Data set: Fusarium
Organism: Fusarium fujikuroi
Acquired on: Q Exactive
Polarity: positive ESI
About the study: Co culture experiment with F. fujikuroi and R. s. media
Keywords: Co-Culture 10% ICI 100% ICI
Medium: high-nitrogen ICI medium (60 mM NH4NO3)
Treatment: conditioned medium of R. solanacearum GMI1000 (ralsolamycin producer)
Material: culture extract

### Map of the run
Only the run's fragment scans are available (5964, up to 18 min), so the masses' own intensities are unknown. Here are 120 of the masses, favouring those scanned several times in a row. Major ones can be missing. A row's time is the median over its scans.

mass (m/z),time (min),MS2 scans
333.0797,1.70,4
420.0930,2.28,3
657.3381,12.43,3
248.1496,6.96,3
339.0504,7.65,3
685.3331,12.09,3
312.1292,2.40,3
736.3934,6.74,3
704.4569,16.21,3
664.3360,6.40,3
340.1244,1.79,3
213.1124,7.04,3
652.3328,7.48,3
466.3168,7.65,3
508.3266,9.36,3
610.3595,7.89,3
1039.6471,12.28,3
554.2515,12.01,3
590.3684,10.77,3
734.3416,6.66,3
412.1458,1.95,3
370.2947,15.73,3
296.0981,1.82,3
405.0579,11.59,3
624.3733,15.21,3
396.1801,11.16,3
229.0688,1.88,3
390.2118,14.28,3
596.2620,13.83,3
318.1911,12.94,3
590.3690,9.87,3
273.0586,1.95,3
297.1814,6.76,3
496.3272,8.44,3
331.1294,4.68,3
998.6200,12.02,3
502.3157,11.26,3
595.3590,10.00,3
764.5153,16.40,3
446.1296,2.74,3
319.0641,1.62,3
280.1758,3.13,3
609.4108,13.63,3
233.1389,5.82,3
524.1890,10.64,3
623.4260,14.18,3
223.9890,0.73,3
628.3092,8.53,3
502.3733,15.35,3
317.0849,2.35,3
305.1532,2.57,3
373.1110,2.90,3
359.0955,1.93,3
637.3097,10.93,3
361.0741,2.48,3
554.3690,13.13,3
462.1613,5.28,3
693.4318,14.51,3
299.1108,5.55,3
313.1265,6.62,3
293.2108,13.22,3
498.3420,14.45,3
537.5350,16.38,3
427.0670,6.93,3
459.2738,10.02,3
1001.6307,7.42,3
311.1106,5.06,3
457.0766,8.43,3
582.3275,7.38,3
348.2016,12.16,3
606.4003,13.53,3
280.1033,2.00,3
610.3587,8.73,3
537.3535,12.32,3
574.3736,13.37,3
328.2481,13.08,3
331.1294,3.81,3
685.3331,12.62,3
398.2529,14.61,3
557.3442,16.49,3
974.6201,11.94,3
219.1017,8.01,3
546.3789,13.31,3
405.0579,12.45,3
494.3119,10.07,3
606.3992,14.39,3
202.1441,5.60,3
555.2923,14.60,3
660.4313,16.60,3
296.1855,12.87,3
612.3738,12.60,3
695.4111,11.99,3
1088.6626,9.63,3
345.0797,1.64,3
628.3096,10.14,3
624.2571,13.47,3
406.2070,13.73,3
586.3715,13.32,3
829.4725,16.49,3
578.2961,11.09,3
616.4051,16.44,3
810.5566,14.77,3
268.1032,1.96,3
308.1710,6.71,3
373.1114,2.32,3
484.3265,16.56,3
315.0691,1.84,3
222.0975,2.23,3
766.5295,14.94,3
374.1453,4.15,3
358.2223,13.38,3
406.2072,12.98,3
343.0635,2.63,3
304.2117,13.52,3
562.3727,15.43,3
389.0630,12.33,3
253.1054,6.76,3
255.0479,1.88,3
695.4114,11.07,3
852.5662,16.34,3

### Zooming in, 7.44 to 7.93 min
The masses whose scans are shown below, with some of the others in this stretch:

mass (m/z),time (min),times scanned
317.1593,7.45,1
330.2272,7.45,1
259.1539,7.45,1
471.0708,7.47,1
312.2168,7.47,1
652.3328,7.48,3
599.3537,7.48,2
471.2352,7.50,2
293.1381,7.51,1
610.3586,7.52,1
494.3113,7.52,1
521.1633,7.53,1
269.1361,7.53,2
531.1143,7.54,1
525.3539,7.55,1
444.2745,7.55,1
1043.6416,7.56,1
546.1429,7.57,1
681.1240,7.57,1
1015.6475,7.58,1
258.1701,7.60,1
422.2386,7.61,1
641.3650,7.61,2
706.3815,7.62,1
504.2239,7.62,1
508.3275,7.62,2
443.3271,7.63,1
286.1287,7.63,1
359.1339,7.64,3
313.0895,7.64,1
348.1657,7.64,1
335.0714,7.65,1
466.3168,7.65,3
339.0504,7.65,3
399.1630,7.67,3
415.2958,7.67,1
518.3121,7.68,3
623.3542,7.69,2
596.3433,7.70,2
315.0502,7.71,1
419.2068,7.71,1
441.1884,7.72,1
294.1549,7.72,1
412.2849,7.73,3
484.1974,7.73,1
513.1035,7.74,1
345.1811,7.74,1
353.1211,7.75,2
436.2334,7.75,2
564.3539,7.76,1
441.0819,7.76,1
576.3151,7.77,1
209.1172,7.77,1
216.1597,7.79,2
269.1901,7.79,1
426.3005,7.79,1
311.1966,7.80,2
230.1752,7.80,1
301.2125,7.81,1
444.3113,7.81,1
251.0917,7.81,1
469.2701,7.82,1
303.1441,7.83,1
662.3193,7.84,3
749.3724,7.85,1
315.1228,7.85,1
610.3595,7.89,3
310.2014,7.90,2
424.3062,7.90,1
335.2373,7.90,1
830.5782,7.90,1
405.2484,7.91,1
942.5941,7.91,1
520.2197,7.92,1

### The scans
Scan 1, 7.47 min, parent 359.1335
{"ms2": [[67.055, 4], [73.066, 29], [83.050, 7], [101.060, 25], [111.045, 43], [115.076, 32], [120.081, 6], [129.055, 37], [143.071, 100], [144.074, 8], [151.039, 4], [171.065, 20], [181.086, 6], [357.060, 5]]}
Candidate ion formulas, none certain: C16H23O9+, score 0.87. The first would be C16H22O9 as [M+H]+. Assuming C16H23O9+: fragment formulas: 181.086 C10H13O3+, 171.065 C8H11O4+, 151.039 C8H7O3+, 129.055 C6H9O3+, 115.076 C6H11O2+, 111.045 C6H7O2+, 101.060 C5H9O2+, 83.050 C5H7O+, 73.066 C4H9O+, 67.055 C5H7+.

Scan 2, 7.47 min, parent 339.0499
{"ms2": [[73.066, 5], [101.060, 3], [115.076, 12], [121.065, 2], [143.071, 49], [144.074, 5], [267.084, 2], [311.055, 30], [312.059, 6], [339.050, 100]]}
Ion formula probably C18H11O7+. This ion alone may not settle the call.

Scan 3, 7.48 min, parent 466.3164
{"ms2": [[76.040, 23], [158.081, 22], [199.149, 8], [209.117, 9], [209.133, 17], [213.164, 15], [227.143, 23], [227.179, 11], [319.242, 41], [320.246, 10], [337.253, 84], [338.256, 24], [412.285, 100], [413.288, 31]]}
Level 3: C26H43NO6 | [M+H]+ | glycocholic acid or isomer | C1(C(C)CCC(=O)NCC(=O)O)CCC2C3C(O)CC4CC(O)CCC4(C)C3CC(O)C12C. Compound class: Lipids and lipid-like molecules > Steroids and steroid derivatives.
Annotated peaks:
m/z 76.040 C2H6NO2+
m/z 158.081 C7H12NO3+
m/z 199.149 C15H19+
m/z 209.133 C16H17+
m/z 213.164 C16H21+
m/z 227.143 C16H19O+
m/z 319.242 C24H31+
m/z 337.253 C24H33O+
m/z 412.285 C26H38NO3+

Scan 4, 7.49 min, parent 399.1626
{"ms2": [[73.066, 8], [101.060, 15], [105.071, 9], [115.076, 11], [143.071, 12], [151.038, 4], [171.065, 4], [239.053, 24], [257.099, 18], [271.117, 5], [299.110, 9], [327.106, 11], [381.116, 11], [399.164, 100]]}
Low-mass fragments fit 115.076 C6H11O2+, 105.071 C8H9+, 101.060 C5H9O2+. Candidate ion formulas, none certain: C17H28NaO9+, score 0.20.

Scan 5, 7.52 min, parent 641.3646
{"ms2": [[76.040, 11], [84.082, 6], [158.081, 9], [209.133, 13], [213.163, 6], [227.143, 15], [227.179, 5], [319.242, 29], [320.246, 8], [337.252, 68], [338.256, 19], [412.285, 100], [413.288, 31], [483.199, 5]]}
Low-mass fragments fit 84.082 C5H10N+. Candidate ion formulas, none certain: C32H53N2O11+, score 0.08.

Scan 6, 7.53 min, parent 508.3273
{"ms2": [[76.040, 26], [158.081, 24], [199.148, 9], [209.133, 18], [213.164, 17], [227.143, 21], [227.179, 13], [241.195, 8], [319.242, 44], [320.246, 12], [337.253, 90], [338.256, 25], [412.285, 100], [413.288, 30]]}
Likely formula C28H45NO7 ([M+H]+, ion C28H46NO7+).

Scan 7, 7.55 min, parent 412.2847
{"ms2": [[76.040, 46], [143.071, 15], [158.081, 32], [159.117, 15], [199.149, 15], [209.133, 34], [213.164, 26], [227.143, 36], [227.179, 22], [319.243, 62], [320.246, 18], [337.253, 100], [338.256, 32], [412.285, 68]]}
Composition C26H38NO3+; not identified further. Estimated probability 0.99. Class: Steroids and steroid derivatives. May be an in-source fragment.
Annotated peaks:
m/z 76.040 C2H6NO2+
m/z 158.081 C7H12NO3+
m/z 159.117 C12H15+
m/z 199.149 C15H19+
m/z 209.133 C16H17+
m/z 213.164 C16H21+
m/z 227.143 C16H19O+
m/z 319.243 C24H31+
m/z 337.253 C24H33O+
m/z 412.285 precursor

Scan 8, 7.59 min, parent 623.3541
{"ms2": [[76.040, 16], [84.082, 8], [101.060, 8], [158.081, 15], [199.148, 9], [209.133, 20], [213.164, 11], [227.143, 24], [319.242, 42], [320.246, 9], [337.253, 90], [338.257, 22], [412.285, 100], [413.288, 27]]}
Low-mass fragments fit 101.060 C5H9O2+, 84.082 C5H10N+. Candidate ion formulas, none certain: C32H51N2O10+, score 0.10.

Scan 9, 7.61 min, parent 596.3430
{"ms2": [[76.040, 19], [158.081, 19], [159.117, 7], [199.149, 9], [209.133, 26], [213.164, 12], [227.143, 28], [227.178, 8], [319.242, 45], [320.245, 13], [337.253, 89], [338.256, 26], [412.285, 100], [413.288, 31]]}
Low-mass fragments fit 159.117 C12H15+.

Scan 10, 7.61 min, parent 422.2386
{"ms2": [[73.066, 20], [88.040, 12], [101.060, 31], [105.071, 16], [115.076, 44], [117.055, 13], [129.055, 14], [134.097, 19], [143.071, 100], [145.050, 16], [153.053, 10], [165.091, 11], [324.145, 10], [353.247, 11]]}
Candidate ion formulas, none certain: C19H36NO9+, score 0.53. Assuming C19H36NO9+: assigned product ions: 324.145 C16H22NO6+, 165.091 C10H13O2+, 145.050 C6H9O4+, 129.055 C6H9O3+, 117.055 C5H9O3+, 115.076 C6H11O2+, 105.071 C8H9+, 101.060 C5H9O2+, 73.066 C4H9O+.

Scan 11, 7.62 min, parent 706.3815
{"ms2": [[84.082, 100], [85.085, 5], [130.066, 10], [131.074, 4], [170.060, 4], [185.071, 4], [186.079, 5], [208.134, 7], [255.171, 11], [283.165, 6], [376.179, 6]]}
Low-mass fragments fit 130.066 C9H8N+, 84.082 C5H10N+. Commonly read as 84.082 (lysine or pipecolate immonium), though other structures fit.

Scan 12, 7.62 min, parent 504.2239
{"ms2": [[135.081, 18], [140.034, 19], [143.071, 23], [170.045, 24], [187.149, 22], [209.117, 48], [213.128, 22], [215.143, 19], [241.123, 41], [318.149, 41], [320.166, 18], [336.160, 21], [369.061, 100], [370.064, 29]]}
Low-mass fragments fit 140.034 C6H6NO3+, 135.081 C9H11O+.

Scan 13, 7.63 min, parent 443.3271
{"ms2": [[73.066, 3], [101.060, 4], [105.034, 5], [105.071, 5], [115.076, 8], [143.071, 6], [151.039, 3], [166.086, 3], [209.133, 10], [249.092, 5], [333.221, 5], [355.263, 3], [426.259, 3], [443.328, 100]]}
Low-mass fragments fit 115.076 C6H11O2+, 105.071 C8H9+, 101.060 C5H9O2+, 73.066 C4H9O+. Candidate ion formulas, none certain: C27H43N2O3+, score 0.45.

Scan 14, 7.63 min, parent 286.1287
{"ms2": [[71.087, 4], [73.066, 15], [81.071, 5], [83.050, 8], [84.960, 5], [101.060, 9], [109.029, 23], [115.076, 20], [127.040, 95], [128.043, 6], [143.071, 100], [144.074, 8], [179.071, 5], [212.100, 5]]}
Likely formula C13H16O6 ([M+NH4]+, ion C13H20NO6+). Estimated probability 0.88.
Annotated peaks:
m/z 71.087 C5H11+
m/z 73.066 C4H9O+
m/z 81.071 C6H9+
m/z 83.050 C5H7O+
m/z 101.060 C5H9O2+
m/z 109.029 C6H5O2+
m/z 115.076 C6H11O2+
m/z 127.040 C6H7O3+
m/z 179.071 C10H11O3+

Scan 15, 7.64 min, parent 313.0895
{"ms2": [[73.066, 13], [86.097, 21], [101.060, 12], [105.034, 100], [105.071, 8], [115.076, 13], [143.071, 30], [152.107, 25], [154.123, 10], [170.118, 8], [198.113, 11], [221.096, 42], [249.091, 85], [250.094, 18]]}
Low-mass fragments fit 115.076 C6H11O2+, 105.071 C8H9+, 101.060 C5H9O2+, 86.097 C5H12N+. Commonly read as 86.097 (leucine or isoleucine immonium), though other structures fit.

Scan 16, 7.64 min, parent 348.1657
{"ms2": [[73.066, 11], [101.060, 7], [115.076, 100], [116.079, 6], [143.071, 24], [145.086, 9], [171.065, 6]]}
Ion formula probably C15H26NO8+. Estimated probability 0.53.
Annotated peaks:
m/z 73.066 C4H9O+
m/z 101.060 C5H9O2+
m/z 115.076 C6H11O2+
m/z 145.086 C7H13O3+
m/z 171.065 C8H11O4+

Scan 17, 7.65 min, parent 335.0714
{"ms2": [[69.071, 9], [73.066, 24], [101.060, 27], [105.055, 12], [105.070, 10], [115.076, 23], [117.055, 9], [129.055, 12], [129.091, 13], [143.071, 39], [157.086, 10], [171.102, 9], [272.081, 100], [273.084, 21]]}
Low-mass fragments fit 129.091 C7H13O2+, 129.055 C6H9O3+, 117.055 C5H9O3+, 115.076 C6H11O2+, 105.070 C8H9+, 105.055 C4H9O3+, 101.060 C5H9O2+. Candidate ion formulas, none certain: C13H20O6PS+, score 0.22.

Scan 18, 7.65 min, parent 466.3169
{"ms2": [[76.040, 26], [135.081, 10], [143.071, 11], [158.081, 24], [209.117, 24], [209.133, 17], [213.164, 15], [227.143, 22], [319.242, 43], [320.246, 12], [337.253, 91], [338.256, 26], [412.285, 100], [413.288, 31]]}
Level 3: C26H43NO6 | [M+H]+ | glycocholic acid or isomer | CC(CCC(=O)NCC(=O)O)C1CCC2C3C(O)CC4CC(O)CCC4(C)C3CC(O)C12C. (Lipids and lipid-like molecules / Steroids and steroid derivatives).
Annotated peaks:
m/z 76.040 C2H6NO2+
m/z 158.081 C7H12NO3+
m/z 209.133 C16H17+
m/z 213.164 C16H21+
m/z 227.143 C16H19O+
m/z 319.242 C24H31+
m/z 337.253 C24H33O+
m/z 412.285 C26H38NO3+

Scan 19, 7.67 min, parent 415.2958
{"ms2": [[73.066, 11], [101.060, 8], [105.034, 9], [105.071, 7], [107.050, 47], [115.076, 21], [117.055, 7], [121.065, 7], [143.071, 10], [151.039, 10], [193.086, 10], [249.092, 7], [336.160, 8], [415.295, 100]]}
Low-mass fragments fit 121.065 C8H9O+, 117.055 C5H9O3+, 115.076 C6H11O2+, 107.050 C7H7O+, 105.071 C8H9+, 101.060 C5H9O2+. Candidate ion formulas, none certain: C25H39N2O3+, score 0.23.

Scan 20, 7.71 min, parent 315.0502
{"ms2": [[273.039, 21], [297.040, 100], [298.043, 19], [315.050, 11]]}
Ion C16H11O7+; neutral C16H10O7, RDBE 12; structure open.
Annotated peaks:
m/z 273.039 C14H9O6+
m/z 297.040 C16H9O6+
m/z 315.050 precursor

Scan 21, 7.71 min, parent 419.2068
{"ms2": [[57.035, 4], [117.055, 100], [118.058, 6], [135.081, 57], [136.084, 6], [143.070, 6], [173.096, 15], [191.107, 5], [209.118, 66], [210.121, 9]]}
Likely formula C23H30O7 ([M+H]+, ion C23H31O7+). Estimated probability 0.98. Class: Benzene and substituted derivatives.
Possible structures for C23H30O7 [M+H]+ (probability):
CC(=O)OCC(O)COc1ccc(C(C)(C)c2ccc(OCC(O)CO)cc2)cc1 (in silico), p=0.14
CC(=O)OC(CO)COc1ccc(C(C)(C)c2ccc(OCC(O)CO)cc2)cc1 (in silico), p=0.05
something else, p=0.81
Annotated peaks:
m/z 57.035 C3H5O+
m/z 117.055 C5H9O3+
m/z 135.081 C9H11O+
m/z 173.096 C12H13O+
m/z 191.107 C12H15O2+
m/z 209.118 C12H17O3+

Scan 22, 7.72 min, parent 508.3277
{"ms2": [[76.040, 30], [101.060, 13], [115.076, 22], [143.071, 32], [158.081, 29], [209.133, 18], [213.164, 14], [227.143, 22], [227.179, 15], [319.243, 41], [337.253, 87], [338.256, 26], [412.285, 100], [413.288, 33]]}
Likely formula C28H45NO7 ([M+H]+, ion C28H46NO7+). Estimated probability 0.91. Class: Steroids and steroid derivatives.
Annotated peaks:
m/z 76.040 C2H6NO2+
m/z 101.060 C5H9O2+
m/z 115.076 C6H11O2+
m/z 158.081 C7H12NO3+
m/z 209.133 C16H17+
m/z 213.164 C16H21+
m/z 227.143 C16H19O+
m/z 412.285 C26H38NO3+

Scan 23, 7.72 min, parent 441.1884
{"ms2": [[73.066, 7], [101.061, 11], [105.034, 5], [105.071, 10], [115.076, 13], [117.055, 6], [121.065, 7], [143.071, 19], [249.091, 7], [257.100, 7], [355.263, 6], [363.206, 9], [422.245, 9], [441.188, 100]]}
Elutes with scan 21, and the two masses fit one molecule, C23H30O7, as [M+H]+ there and [M+Na]+ here. Without that clue: Low-mass fragments fit 121.065 C8H9O+, 117.055 C5H9O3+, 115.076 C6H11O2+, 105.071 C8H9+, 101.061 C5H9O2+.

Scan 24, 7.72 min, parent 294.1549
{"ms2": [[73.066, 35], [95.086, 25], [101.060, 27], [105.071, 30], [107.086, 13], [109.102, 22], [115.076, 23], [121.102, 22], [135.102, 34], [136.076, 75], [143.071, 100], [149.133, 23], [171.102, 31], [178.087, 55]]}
Composition C12H24NO7+; not identified further. Estimated probability 0.96.
Annotated peaks:
m/z 73.066 C4H9O+
m/z 95.086 C7H11+
m/z 101.060 C5H9O2+
m/z 105.071 C8H9+
m/z 107.086 C8H11+
m/z 109.102 C8H13+
m/z 115.076 C6H11O2+
m/z 121.102 C9H13+
m/z 135.102 C6H15O3+
m/z 149.133 C11H17+
m/z 171.102 C9H15O3+
m/z 178.087 C10H12NO2+

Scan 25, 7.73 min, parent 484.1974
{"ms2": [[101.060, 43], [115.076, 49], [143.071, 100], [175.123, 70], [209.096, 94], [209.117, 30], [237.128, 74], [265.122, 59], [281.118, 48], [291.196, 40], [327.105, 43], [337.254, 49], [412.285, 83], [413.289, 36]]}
Mass differences fit C8H13NO5 to 281.118. Low-mass fragments fit 115.076 C6H11O2+, 101.060 C5H9O2+.

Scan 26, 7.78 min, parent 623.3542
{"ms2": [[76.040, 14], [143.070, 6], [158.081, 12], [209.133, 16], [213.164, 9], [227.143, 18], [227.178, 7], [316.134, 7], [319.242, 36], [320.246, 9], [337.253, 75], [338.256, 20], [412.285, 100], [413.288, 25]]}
Candidate ion formulas, none certain: C32H51N2O10+, score 0.13.

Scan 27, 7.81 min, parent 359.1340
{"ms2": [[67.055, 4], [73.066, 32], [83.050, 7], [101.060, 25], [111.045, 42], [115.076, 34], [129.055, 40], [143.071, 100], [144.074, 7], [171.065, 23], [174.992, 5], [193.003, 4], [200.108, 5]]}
Low-mass fragments fit 129.055 C6H9O3+, 115.076 C6H11O2+, 111.045 C6H7O2+, 101.060 C5H9O2+, 83.050 C5H7O+.

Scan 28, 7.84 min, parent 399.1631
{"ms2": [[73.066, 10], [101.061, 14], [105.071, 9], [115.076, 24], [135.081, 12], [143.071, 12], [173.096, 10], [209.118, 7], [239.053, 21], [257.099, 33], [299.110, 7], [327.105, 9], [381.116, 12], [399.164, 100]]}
Low-mass fragments fit 135.081 C9H11O+, 115.076 C6H11O2+, 105.071 C8H9+, 101.061 C5H9O2+. Candidate ion formulas, none certain: C17H28NaO9+, score 0.08.

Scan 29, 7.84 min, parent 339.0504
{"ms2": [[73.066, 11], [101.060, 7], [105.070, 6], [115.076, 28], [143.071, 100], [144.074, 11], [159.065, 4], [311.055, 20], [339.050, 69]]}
Low-mass fragments fit 115.076 C6H11O2+, 105.070 C8H9+, 101.060 C5H9O2+. Candidate ion formulas, none certain: C18H11O7+, score 0.55; C13H16NaO7S+, score 0.16. The first would be C18H10O7 as [M+H]+.

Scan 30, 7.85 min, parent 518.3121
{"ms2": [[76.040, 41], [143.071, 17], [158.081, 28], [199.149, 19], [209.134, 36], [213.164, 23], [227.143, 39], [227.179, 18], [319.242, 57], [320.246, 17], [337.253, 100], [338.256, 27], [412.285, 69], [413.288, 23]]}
Candidate ion formulas, none certain: C29H44NO7+, score 0.32. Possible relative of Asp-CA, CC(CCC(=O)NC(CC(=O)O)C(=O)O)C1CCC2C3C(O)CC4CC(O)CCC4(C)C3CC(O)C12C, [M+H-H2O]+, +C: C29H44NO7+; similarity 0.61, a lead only.

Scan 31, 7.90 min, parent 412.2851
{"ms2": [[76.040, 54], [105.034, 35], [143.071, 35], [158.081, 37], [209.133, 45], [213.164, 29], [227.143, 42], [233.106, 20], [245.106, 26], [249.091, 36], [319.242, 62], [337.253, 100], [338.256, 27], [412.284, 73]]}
Composition C26H38NO3+; not identified further. Estimated probability 0.99. Class: Steroids and steroid derivatives. May be an in-source fragment.
Annotated peaks:
m/z 76.040 C2H6NO2+
m/z 105.034 C7H5O+
m/z 158.081 C7H12NO3+
m/z 209.133 C16H17+
m/z 213.164 C16H21+
m/z 227.143 C16H19O+
m/z 233.106 C13H15NO3+•
m/z 245.106 C14H15NO3+•
m/z 319.242 C24H31+
m/z 337.253 C24H33O+
m/z 412.284 precursor

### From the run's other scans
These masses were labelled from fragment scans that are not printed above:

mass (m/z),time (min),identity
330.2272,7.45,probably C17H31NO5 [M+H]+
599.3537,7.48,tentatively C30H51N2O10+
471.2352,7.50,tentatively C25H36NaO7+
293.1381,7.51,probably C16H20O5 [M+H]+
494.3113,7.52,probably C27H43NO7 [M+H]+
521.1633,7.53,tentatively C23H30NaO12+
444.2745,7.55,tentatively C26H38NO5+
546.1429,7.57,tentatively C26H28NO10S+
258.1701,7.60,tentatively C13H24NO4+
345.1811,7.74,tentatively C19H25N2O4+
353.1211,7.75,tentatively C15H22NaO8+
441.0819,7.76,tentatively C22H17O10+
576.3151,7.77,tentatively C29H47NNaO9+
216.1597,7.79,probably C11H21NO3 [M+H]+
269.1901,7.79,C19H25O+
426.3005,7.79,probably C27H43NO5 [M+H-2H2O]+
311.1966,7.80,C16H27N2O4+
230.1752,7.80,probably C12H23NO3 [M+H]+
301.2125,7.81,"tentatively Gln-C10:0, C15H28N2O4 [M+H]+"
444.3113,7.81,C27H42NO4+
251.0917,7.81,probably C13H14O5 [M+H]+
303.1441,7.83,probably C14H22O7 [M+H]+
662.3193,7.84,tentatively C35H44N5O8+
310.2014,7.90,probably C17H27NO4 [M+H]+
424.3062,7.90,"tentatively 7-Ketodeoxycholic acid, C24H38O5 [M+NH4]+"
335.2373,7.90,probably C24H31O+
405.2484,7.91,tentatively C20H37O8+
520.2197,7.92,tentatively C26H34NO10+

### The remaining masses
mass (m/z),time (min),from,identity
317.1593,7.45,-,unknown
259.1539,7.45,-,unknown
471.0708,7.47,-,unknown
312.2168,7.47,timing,probably [M+H-H2O]+ of the molecule that gives 330.2272 (C17H31NO5)
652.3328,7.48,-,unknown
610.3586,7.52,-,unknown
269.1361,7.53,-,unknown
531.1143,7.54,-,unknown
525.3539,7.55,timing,probably [M+NH4]+ of the molecule that gives 508.3275 (C28H45NO7)
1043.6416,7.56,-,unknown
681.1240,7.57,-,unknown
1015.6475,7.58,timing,probably [2M+H]+ of the molecule that gives 508.3275 (C28H45NO7)
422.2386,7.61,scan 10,unknown
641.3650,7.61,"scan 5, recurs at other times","unknown (perhaps background, or a peak's tail)"
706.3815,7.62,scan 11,unknown
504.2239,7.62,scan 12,unknown
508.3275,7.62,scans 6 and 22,probably C28H45NO7 [M+H]+
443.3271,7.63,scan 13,unknown
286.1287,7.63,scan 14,probably C13H16O6 [M+NH4]+
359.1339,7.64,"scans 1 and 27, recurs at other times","unknown (perhaps background, or a peak's tail)"
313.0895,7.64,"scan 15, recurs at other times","unknown (perhaps background, or a peak's tail)"
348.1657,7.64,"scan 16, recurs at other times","tentatively C15H26NO8+ (perhaps background, or a peak's tail)"
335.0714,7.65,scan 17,unknown
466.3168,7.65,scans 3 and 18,"tentatively glycocholic acid or an isomer, C26H43NO6 [M+H]+"
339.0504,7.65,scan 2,tentatively C18H11O7+
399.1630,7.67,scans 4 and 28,unknown
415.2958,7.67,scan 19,unknown
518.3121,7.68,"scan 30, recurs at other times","unknown (perhaps background, or a peak's tail)"
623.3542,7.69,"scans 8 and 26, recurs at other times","unknown (perhaps background, or a peak's tail)"
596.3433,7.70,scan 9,unknown
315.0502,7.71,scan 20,C16H11O7+
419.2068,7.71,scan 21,probably C23H30O7 [M+H]+
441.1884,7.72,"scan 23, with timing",probably [M+Na]+ of the molecule that gives 419.2068 (C23H30O7)
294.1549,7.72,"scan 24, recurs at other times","C12H24NO7+ (perhaps background, or a peak's tail)"
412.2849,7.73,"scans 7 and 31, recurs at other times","C26H38NO3+ (perhaps background, or a peak's tail)"
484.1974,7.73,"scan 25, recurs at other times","unknown (perhaps background, or a peak's tail)"
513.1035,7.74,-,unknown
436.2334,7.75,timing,probably [M+NH4]+ of the molecule that gives 419.2068 (C23H30O7)
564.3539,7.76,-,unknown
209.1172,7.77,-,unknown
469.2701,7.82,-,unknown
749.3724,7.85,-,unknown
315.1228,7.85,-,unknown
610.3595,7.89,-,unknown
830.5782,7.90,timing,probably [2M+NH4]+ of the molecule that gives 424.3062 (tentatively 7-Ketodeoxycholic acid)
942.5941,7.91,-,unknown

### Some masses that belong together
- At 7.45 min, 2 masses probably come from one molecule, C17H31NO5: 330.2272 [M+H]+ and 312.2168 [M+H-H2O]+.
- At 7.62 min, 3 masses probably come from one molecule, C28H45NO7: 508.3275 [M+H]+, 525.3539 [M+NH4]+ and 1015.6475 [2M+H]+.
- At 7.71 min, 3 masses probably come from one molecule, C23H30O7: 419.2068 [M+H]+, 441.1884 [M+Na]+ and 436.2334 [M+NH4]+.
- At 7.90 min, 2 masses probably come from one molecule, tentatively 7-Ketodeoxycholic acid (C24H38O5): 424.3062 [M+NH4]+ and 830.5782 [2M+NH4]+.